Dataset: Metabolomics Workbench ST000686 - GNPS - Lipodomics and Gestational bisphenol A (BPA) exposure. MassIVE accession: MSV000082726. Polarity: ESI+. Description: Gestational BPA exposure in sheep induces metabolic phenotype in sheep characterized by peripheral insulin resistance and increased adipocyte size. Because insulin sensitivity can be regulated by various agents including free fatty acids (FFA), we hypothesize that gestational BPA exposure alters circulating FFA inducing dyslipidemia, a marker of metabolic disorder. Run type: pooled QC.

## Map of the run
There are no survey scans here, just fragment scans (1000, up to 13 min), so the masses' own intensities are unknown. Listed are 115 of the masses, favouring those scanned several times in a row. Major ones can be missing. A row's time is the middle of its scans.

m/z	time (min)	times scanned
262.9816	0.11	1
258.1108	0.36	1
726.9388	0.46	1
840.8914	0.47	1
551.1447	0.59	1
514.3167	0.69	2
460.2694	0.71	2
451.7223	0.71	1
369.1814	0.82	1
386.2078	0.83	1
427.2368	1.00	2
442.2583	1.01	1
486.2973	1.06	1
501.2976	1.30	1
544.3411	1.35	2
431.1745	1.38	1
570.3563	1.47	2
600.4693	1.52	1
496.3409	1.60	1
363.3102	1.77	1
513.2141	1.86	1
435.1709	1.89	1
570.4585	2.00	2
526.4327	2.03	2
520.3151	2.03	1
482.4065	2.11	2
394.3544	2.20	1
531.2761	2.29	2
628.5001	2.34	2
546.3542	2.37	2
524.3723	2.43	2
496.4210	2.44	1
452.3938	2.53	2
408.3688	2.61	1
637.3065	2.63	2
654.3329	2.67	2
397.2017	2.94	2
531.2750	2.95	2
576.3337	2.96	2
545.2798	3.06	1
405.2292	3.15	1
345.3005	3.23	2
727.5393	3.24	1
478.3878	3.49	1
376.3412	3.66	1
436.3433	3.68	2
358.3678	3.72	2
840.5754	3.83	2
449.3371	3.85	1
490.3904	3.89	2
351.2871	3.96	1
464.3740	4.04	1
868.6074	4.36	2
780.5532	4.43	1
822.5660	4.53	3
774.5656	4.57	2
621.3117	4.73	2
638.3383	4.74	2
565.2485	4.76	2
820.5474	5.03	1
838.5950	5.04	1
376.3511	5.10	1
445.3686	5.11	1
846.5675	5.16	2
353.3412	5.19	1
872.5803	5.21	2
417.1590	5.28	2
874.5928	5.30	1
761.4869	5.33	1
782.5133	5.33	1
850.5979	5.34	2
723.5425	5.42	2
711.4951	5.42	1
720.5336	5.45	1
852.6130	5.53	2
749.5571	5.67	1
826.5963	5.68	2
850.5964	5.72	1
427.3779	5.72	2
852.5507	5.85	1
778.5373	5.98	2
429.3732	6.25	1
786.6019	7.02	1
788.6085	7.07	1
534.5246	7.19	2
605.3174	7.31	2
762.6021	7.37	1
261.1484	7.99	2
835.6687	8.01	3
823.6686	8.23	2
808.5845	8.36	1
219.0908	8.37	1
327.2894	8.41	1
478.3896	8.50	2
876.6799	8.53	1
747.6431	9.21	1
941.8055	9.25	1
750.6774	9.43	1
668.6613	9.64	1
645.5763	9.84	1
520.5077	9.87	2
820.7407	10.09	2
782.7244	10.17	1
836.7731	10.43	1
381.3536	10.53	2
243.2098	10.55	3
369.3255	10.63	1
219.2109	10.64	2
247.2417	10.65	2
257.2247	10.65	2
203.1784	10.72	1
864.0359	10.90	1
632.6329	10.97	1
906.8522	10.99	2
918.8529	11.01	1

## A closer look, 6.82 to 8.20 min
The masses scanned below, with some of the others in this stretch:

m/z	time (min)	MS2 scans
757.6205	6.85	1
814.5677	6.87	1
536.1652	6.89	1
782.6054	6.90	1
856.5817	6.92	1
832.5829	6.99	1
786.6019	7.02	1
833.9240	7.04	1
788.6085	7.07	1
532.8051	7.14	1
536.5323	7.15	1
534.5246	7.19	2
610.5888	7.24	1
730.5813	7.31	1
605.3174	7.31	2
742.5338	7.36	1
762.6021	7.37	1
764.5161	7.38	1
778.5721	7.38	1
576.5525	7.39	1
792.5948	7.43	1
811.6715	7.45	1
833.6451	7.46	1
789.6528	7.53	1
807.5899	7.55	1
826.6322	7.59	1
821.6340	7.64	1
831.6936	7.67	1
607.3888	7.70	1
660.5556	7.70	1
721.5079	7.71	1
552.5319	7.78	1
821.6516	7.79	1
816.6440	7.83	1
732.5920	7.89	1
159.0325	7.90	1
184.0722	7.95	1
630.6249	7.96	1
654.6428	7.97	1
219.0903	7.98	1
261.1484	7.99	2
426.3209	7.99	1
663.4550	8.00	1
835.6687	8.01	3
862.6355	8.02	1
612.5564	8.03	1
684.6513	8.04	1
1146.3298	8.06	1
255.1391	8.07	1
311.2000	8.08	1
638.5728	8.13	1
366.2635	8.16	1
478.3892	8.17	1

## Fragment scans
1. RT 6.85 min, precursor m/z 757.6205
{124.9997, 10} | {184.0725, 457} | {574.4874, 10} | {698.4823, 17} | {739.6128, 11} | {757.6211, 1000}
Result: sphingomyelin; SM 38:2;O2; C43H85N2O6P; [M+H]+.
Peak formulas, by exact mass: 184.0725 = C5H15NO4P+ | 757.6211 = C43H86N2O6P+ (precursor)

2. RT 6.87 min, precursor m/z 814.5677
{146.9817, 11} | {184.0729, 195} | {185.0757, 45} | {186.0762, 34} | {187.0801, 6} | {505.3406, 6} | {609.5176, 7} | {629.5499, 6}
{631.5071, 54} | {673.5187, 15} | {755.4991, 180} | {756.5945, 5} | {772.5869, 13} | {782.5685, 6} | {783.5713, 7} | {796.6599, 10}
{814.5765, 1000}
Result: Ion formula probably C46H82NNaO7P+.
Peak formulas, by exact mass: 146.9817 = C2H5NaO4P+ | 755.4991 = C43H73NaO7P+ loss of C3H9N | 814.5765 = C46H82NNaO7P+ (precursor)

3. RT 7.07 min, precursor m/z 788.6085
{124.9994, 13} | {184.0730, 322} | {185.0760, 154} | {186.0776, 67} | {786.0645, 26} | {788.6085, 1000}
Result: Ion formula probably C44H85NO8P+. Class: Glycerophospholipids. What was isolated is the M+2 isotope of that ion.

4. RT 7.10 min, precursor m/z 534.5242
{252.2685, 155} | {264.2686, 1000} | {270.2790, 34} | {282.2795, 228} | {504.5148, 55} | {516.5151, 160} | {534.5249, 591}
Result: The ion is C35H68NO2+.
Peak formulas, by exact mass: 252.2685 = C17H34N+ | 264.2686 = C18H34N+ | 282.2795 = C18H36NO+ | 504.5148 = C34H66NO+ loss of CH2O | 516.5151 = C35H66NO+ loss of H2O | 534.5249 = C35H68NO2+ (precursor)

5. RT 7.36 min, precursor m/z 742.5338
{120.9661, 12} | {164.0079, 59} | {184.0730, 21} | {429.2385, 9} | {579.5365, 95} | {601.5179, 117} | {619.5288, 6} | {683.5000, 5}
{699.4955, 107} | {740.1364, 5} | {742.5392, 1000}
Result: The ion is C39H78NNaO8P+.
Peak formulas, by exact mass: 164.0079 = C2H8NNaO4P+ | 429.2385 = C20H39NaO6P+ | 601.5179 = C37H70NaO4+ loss of C2H8NO4P | 619.5288 = C37H72NaO5+ loss of C2H6NO3P | 699.4955 = C37H73NaO8P+ loss of C2H5N | 742.5392 = C39H78NNaO8P+ (precursor)

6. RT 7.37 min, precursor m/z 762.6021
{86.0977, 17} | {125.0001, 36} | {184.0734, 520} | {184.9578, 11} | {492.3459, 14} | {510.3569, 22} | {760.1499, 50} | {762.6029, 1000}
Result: PC 34:0, C42H84NO8P, [M+H]+; phosphatidylcholine by its class-specific fragments.
Peak formulas, by exact mass: 125.0001 = C2H6O4P+ | 184.0734 = C5H15NO4P+ | 510.3569 = C25H53NO7P+ | 762.6029 = C42H85NO8P+ (precursor)

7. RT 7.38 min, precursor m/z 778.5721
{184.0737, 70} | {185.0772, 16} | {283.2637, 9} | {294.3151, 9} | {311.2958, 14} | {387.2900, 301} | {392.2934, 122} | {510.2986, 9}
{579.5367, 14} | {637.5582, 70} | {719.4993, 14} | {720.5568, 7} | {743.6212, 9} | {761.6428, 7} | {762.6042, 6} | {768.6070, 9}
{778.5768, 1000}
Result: The ion is C45H81NO7P+.
Peak formulas, by exact mass: 184.0737 = C5H15NO4P+ | 311.2958 = C20H39O2+ | 387.2900 = C25H39O3+ | 637.5582 = C43H73O3+ loss of C2H8NO4P | 719.4993 = C42H72O7P+ loss of C3H9N | 778.5768 = C45H81NO7P+ (precursor)

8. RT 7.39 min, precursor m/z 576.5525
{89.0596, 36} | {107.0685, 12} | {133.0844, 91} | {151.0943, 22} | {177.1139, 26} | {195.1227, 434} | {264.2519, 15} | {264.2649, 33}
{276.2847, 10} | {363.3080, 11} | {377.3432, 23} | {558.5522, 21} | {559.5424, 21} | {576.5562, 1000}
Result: C34H74NO5+; most likely C34H70O5 as [M+NH4]+. No structure assigned.
Candidates for C34H70O5 [M+NH4]+, with the chance of each: CCCCCCCCCCCCCCCCCCCCCCCCCCOCCOCCOCCOCCO (in silico) 17% | CCCCCCCCCCCCCOCCOCCOCCOCCOCCCCCCCCCCCCC 7% | none of these 76%
Peak formulas, by exact mass: 195.1227 = C8H19O5+ | 576.5562 = C34H74NO5+ (precursor)

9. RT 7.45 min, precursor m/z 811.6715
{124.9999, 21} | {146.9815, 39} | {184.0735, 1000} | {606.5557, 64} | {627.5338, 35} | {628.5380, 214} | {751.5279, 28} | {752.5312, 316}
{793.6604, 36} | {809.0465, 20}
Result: [M+H]+ of SM 42:3;O2, C47H91N2O6P.
Peak formulas, by exact mass: 184.0735 = C5H15NO4P+ | 606.5557 = C35H77NO4P+

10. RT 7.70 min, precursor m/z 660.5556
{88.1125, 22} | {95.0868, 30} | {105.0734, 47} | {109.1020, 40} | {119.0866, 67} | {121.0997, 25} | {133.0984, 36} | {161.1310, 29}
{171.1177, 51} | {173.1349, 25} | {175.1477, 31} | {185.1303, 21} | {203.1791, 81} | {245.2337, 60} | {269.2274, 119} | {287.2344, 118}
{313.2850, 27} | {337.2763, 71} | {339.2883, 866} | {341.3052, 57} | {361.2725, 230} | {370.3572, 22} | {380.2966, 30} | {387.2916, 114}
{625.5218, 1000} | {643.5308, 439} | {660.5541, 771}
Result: Fragments are those of a diacylglycerol. Mass fits DG 18:1_20:4, C41H70O5, as [M+NH4]+. Double-bond positions are not determined.
Peak formulas, by exact mass: 109.1020 = C8H13+ | 119.0866 = C9H11+ | 171.1177 = C13H15+ | 203.1791 = C15H23+ | 269.2274 = C20H29+ | 287.2344 = C20H31O+ | 339.2883 = C21H39O3+ | 341.3052 = C21H41O3+ | 361.2725 = C23H37O3+ | 387.2916 = C25H39O3+ | 625.5218 = C41H69O4+ loss of H2O + NH3 | 643.5308 = C41H71O5+ loss of NH3 | 660.5541 = C41H74NO5+ (precursor)

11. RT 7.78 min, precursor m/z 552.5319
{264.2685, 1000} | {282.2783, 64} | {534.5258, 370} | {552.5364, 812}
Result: C35H70NO3+; most likely C35H69NO3 as [M+H]+. No structure assigned.
Peak formulas, by exact mass: 264.2685 = C18H34N+ | 282.2783 = C18H36NO+ | 534.5258 = C35H68NO2+ loss of H2O | 552.5364 = C35H70NO3+ (precursor)

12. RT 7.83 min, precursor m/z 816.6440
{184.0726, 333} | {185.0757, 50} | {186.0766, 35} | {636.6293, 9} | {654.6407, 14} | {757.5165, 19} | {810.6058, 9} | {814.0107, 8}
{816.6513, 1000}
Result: C46H91NO8P+; most likely C46H90NO8P as [M+H]+. No structure assigned.
Peak formulas, by exact mass: 184.0726 = C5H15NO4P+ | 654.6407 = C41H84NO4+ loss of C5H7O4P | 816.6513 = C46H91NO8P+ (precursor)

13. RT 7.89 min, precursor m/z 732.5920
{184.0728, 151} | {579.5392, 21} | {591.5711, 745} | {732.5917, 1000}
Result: Ion formula probably C41H83NO7P+.
Peak formulas, by exact mass: 184.0728 = C5H15NO4P+ | 591.5711 = C39H75O3+ loss of C2H8NO4P | 732.5917 = C41H83NO7P+ (precursor)

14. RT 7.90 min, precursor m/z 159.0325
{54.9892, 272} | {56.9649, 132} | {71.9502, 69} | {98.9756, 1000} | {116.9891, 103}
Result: Reads as inorganic or metal-containing ion.

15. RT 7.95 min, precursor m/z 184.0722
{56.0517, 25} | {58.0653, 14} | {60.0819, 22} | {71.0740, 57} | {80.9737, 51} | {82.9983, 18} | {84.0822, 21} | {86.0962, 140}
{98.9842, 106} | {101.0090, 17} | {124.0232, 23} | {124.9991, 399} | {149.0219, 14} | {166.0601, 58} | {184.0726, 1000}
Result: The ion is C5H15NO4P+. May be an in-source fragment.
Peak formulas, by exact mass: 60.0819 = C3H10N+ loss of C2H5O4P | 80.9737 = H2O3P+ loss of C5H13NO | 86.0962 = C5H12N+ loss of H3PO4 | 98.9842 = H4O4P+ loss of C5H11N | 124.9991 = C2H6O4P+ loss of C3H9N | 184.0726 = C5H15NO4P+ (precursor)

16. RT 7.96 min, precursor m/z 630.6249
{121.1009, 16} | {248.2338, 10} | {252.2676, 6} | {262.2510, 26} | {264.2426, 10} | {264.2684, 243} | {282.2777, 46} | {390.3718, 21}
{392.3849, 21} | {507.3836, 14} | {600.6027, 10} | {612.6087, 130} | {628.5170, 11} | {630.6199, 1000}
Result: C42H80NO2+; most likely C42H81NO3 as [M+H-H2O]+. No structure assigned.
Peak formulas, by exact mass: 121.1009 = C9H13+ | 262.2510 = C18H32N+ | 264.2684 = C18H34N+ | 282.2777 = C18H36NO+ | 390.3718 = C26H48NO+ | 392.3849 = C26H50NO+ | 600.6027 = C41H78NO+ loss of CH2O | 612.6087 = C42H78NO+ loss of H2O | 630.6199 = C42H80NO2+ (precursor)

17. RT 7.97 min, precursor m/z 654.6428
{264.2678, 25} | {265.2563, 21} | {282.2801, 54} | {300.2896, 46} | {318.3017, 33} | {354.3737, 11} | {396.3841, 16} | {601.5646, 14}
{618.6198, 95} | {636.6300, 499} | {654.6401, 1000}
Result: Tentatively the lipid Cer 41:0;O3 (C41H83NO4, [M+H]+).
Peak formulas, by exact mass: 264.2678 = C18H34N+ | 282.2801 = C18H36NO+ | 300.2896 = C18H38NO2+ | 318.3017 = C18H40NO3+ | 618.6198 = C41H80NO2+ loss of 2 H2O | 636.6300 = C41H82NO3+ loss of H2O | 654.6401 = C41H84NO4+ (precursor)

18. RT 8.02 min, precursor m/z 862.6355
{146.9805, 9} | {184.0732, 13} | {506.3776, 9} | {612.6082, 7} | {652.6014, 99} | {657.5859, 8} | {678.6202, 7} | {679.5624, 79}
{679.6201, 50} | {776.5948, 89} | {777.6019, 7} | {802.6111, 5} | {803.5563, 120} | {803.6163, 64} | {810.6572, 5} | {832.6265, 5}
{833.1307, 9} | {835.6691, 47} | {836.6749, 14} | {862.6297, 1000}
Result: C50H89NO8P+; most likely C50H88NO8P as [M+H]+. No structure assigned.
Peak formulas, by exact mass: 184.0732 = C5H15NO4P+ | 506.3776 = C30H53NO3P+ | 612.6082 = C42H78NO+ | 652.6014 = C44H78NO2+ | 657.5859 = C43H77O4+ | 776.5948 = C46H83NO6P+ loss of C4H6O2 | 802.6111 = C48H85NO6P+ loss of C2H4O2 | 803.5563 = C47H80O8P+ loss of C3H9N | 832.6265 = C49H87NO7P+ loss of CH2O | 862.6297 = C50H89NO8P+ (precursor)

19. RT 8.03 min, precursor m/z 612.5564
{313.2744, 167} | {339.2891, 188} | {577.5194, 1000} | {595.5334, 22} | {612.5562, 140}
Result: C37H74NO5+; most likely C37H70O5 as [M+NH4]+. No structure assigned. Class: Glycerolipids.
Peak formulas, by exact mass: 313.2744 = C19H37O3+ | 339.2891 = C21H39O3+ | 577.5194 = C37H69O4+ loss of H2O + NH3 | 612.5562 = C37H74NO5+ (precursor)

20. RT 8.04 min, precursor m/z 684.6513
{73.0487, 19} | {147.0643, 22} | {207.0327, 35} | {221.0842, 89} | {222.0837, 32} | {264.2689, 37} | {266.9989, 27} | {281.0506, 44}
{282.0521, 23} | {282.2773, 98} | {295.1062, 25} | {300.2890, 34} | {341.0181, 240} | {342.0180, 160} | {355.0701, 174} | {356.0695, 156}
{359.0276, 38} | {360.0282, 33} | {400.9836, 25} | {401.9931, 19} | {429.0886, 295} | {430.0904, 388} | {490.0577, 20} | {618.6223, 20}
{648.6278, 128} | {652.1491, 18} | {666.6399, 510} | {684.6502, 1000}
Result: C42H86NO5+; most likely C42H85NO5 as [M+H]+. No structure assigned.

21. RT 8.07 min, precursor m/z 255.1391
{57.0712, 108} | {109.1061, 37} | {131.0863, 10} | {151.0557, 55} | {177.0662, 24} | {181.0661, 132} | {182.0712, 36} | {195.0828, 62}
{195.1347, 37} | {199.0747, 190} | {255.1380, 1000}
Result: Ion formula probably C17H19O2+.
Candidates for C17H18O2 [M+H]+, with the chance of each: 4-(4-tert-butylphenyl)benzoic acid, CC(C)(C)c1ccc(-c2ccc(C(=O)O)cc2)cc1 11% | none of these 89%
Peak formulas, by exact mass: 57.0712 = C4H9+ loss of C13H10O2 | 131.0863 = C10H11+ loss of C7H8O2 | 181.0661 = C13H9O+ loss of C4H10O | 199.0747 = C13H11O2+ loss of C4H8 | 255.1380 = C17H19O2+ (precursor)

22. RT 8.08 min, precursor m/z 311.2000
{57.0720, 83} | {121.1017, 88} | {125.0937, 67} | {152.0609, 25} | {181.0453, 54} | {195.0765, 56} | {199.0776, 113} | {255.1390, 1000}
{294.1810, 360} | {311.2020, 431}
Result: Ion formula probably C21H27O2+.
Candidates for C21H26O2 [M+H]+, with the chance of each: CC(C)(C)c1cc(C=C2C=CC=CC2=O)cc(C(C)(C)C)c1O 6% | (3,5-ditert-butyl-4-hydroxyphenyl)-phenylmethanone, CC(C)(C)c1cc(C(=O)c2ccccc2)cc(C(C)(C)C)c1O 5% | CC(C)Cc1cc(C=C2C=CC(=O)C=C2)cc(CC(C)C)c1O 5% | none of these 84%
Peak formulas, by exact mass: 121.1017 = C9H13+ loss of C12H14O2 | 255.1390 = C17H19O2+ loss of C4H8 | 311.2020 = C21H27O2+ (precursor)

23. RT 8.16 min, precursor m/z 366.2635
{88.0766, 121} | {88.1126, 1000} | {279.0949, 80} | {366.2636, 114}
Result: Ion formula probably C21H36NO4+. A better scan would help confirm this.
Peak formulas, by exact mass: 88.0766 = C4H10NO+ | 88.1126 = C5H14N+ | 366.2636 = C21H36NO4+ (precursor)

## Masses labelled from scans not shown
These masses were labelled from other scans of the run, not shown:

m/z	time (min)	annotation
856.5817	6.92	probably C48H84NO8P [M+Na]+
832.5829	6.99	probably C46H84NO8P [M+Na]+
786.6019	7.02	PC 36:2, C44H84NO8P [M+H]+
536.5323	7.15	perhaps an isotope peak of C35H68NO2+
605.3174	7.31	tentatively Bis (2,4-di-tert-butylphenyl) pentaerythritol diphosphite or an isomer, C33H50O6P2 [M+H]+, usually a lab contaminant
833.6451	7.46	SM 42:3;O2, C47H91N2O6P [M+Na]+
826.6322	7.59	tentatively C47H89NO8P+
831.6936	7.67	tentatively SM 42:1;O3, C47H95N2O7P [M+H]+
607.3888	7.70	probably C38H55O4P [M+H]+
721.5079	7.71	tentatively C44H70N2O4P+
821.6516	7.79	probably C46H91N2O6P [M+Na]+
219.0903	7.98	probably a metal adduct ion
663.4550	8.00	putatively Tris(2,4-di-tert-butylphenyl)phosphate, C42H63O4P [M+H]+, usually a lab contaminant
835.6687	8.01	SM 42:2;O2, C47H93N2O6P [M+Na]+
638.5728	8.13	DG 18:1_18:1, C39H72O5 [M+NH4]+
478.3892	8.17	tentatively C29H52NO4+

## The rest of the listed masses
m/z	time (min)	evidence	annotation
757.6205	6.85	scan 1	SM 38:2;O2, C43H85N2O6P [M+H]+
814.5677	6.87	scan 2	tentatively C46H82NNaO7P+
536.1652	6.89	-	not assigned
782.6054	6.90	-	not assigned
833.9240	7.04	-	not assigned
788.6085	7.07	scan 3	perhaps an isotope peak of C44H85NO8P+
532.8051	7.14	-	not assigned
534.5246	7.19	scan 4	C35H68NO2+
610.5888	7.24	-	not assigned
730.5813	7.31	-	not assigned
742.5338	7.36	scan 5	C39H78NNaO8P+
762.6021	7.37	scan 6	PC 34:0, C42H84NO8P [M+H]+
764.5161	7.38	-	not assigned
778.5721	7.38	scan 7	C45H81NO7P+
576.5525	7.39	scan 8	probably C34H70O5 [M+NH4]+
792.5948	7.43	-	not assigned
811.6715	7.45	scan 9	SM 42:3;O2, C47H91N2O6P [M+H]+
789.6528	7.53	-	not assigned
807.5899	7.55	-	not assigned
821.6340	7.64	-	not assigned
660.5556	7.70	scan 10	DG 18:1_20:4, C41H70O5 [M+NH4]+
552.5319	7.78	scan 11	probably C35H69NO3 [M+H]+
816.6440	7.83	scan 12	probably C46H90NO8P [M+H]+
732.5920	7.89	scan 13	tentatively C41H83NO7P+
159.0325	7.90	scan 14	probably an inorganic or metal-containing ion
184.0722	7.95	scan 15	C5H15NO4P+
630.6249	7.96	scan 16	probably C42H81NO3 [M+H-H2O]+
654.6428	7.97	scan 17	tentatively Cer 41:0;O3, C41H83NO4 [M+H]+
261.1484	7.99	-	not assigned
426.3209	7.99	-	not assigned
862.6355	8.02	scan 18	probably C50H88NO8P [M+H]+
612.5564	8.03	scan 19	probably C37H70O5 [M+NH4]+
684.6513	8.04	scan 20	probably C42H85NO5 [M+H]+
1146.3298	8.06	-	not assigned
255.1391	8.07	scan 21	tentatively C17H19O2+
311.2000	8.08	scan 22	tentatively C21H27O2+
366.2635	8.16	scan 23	tentatively C21H36NO4+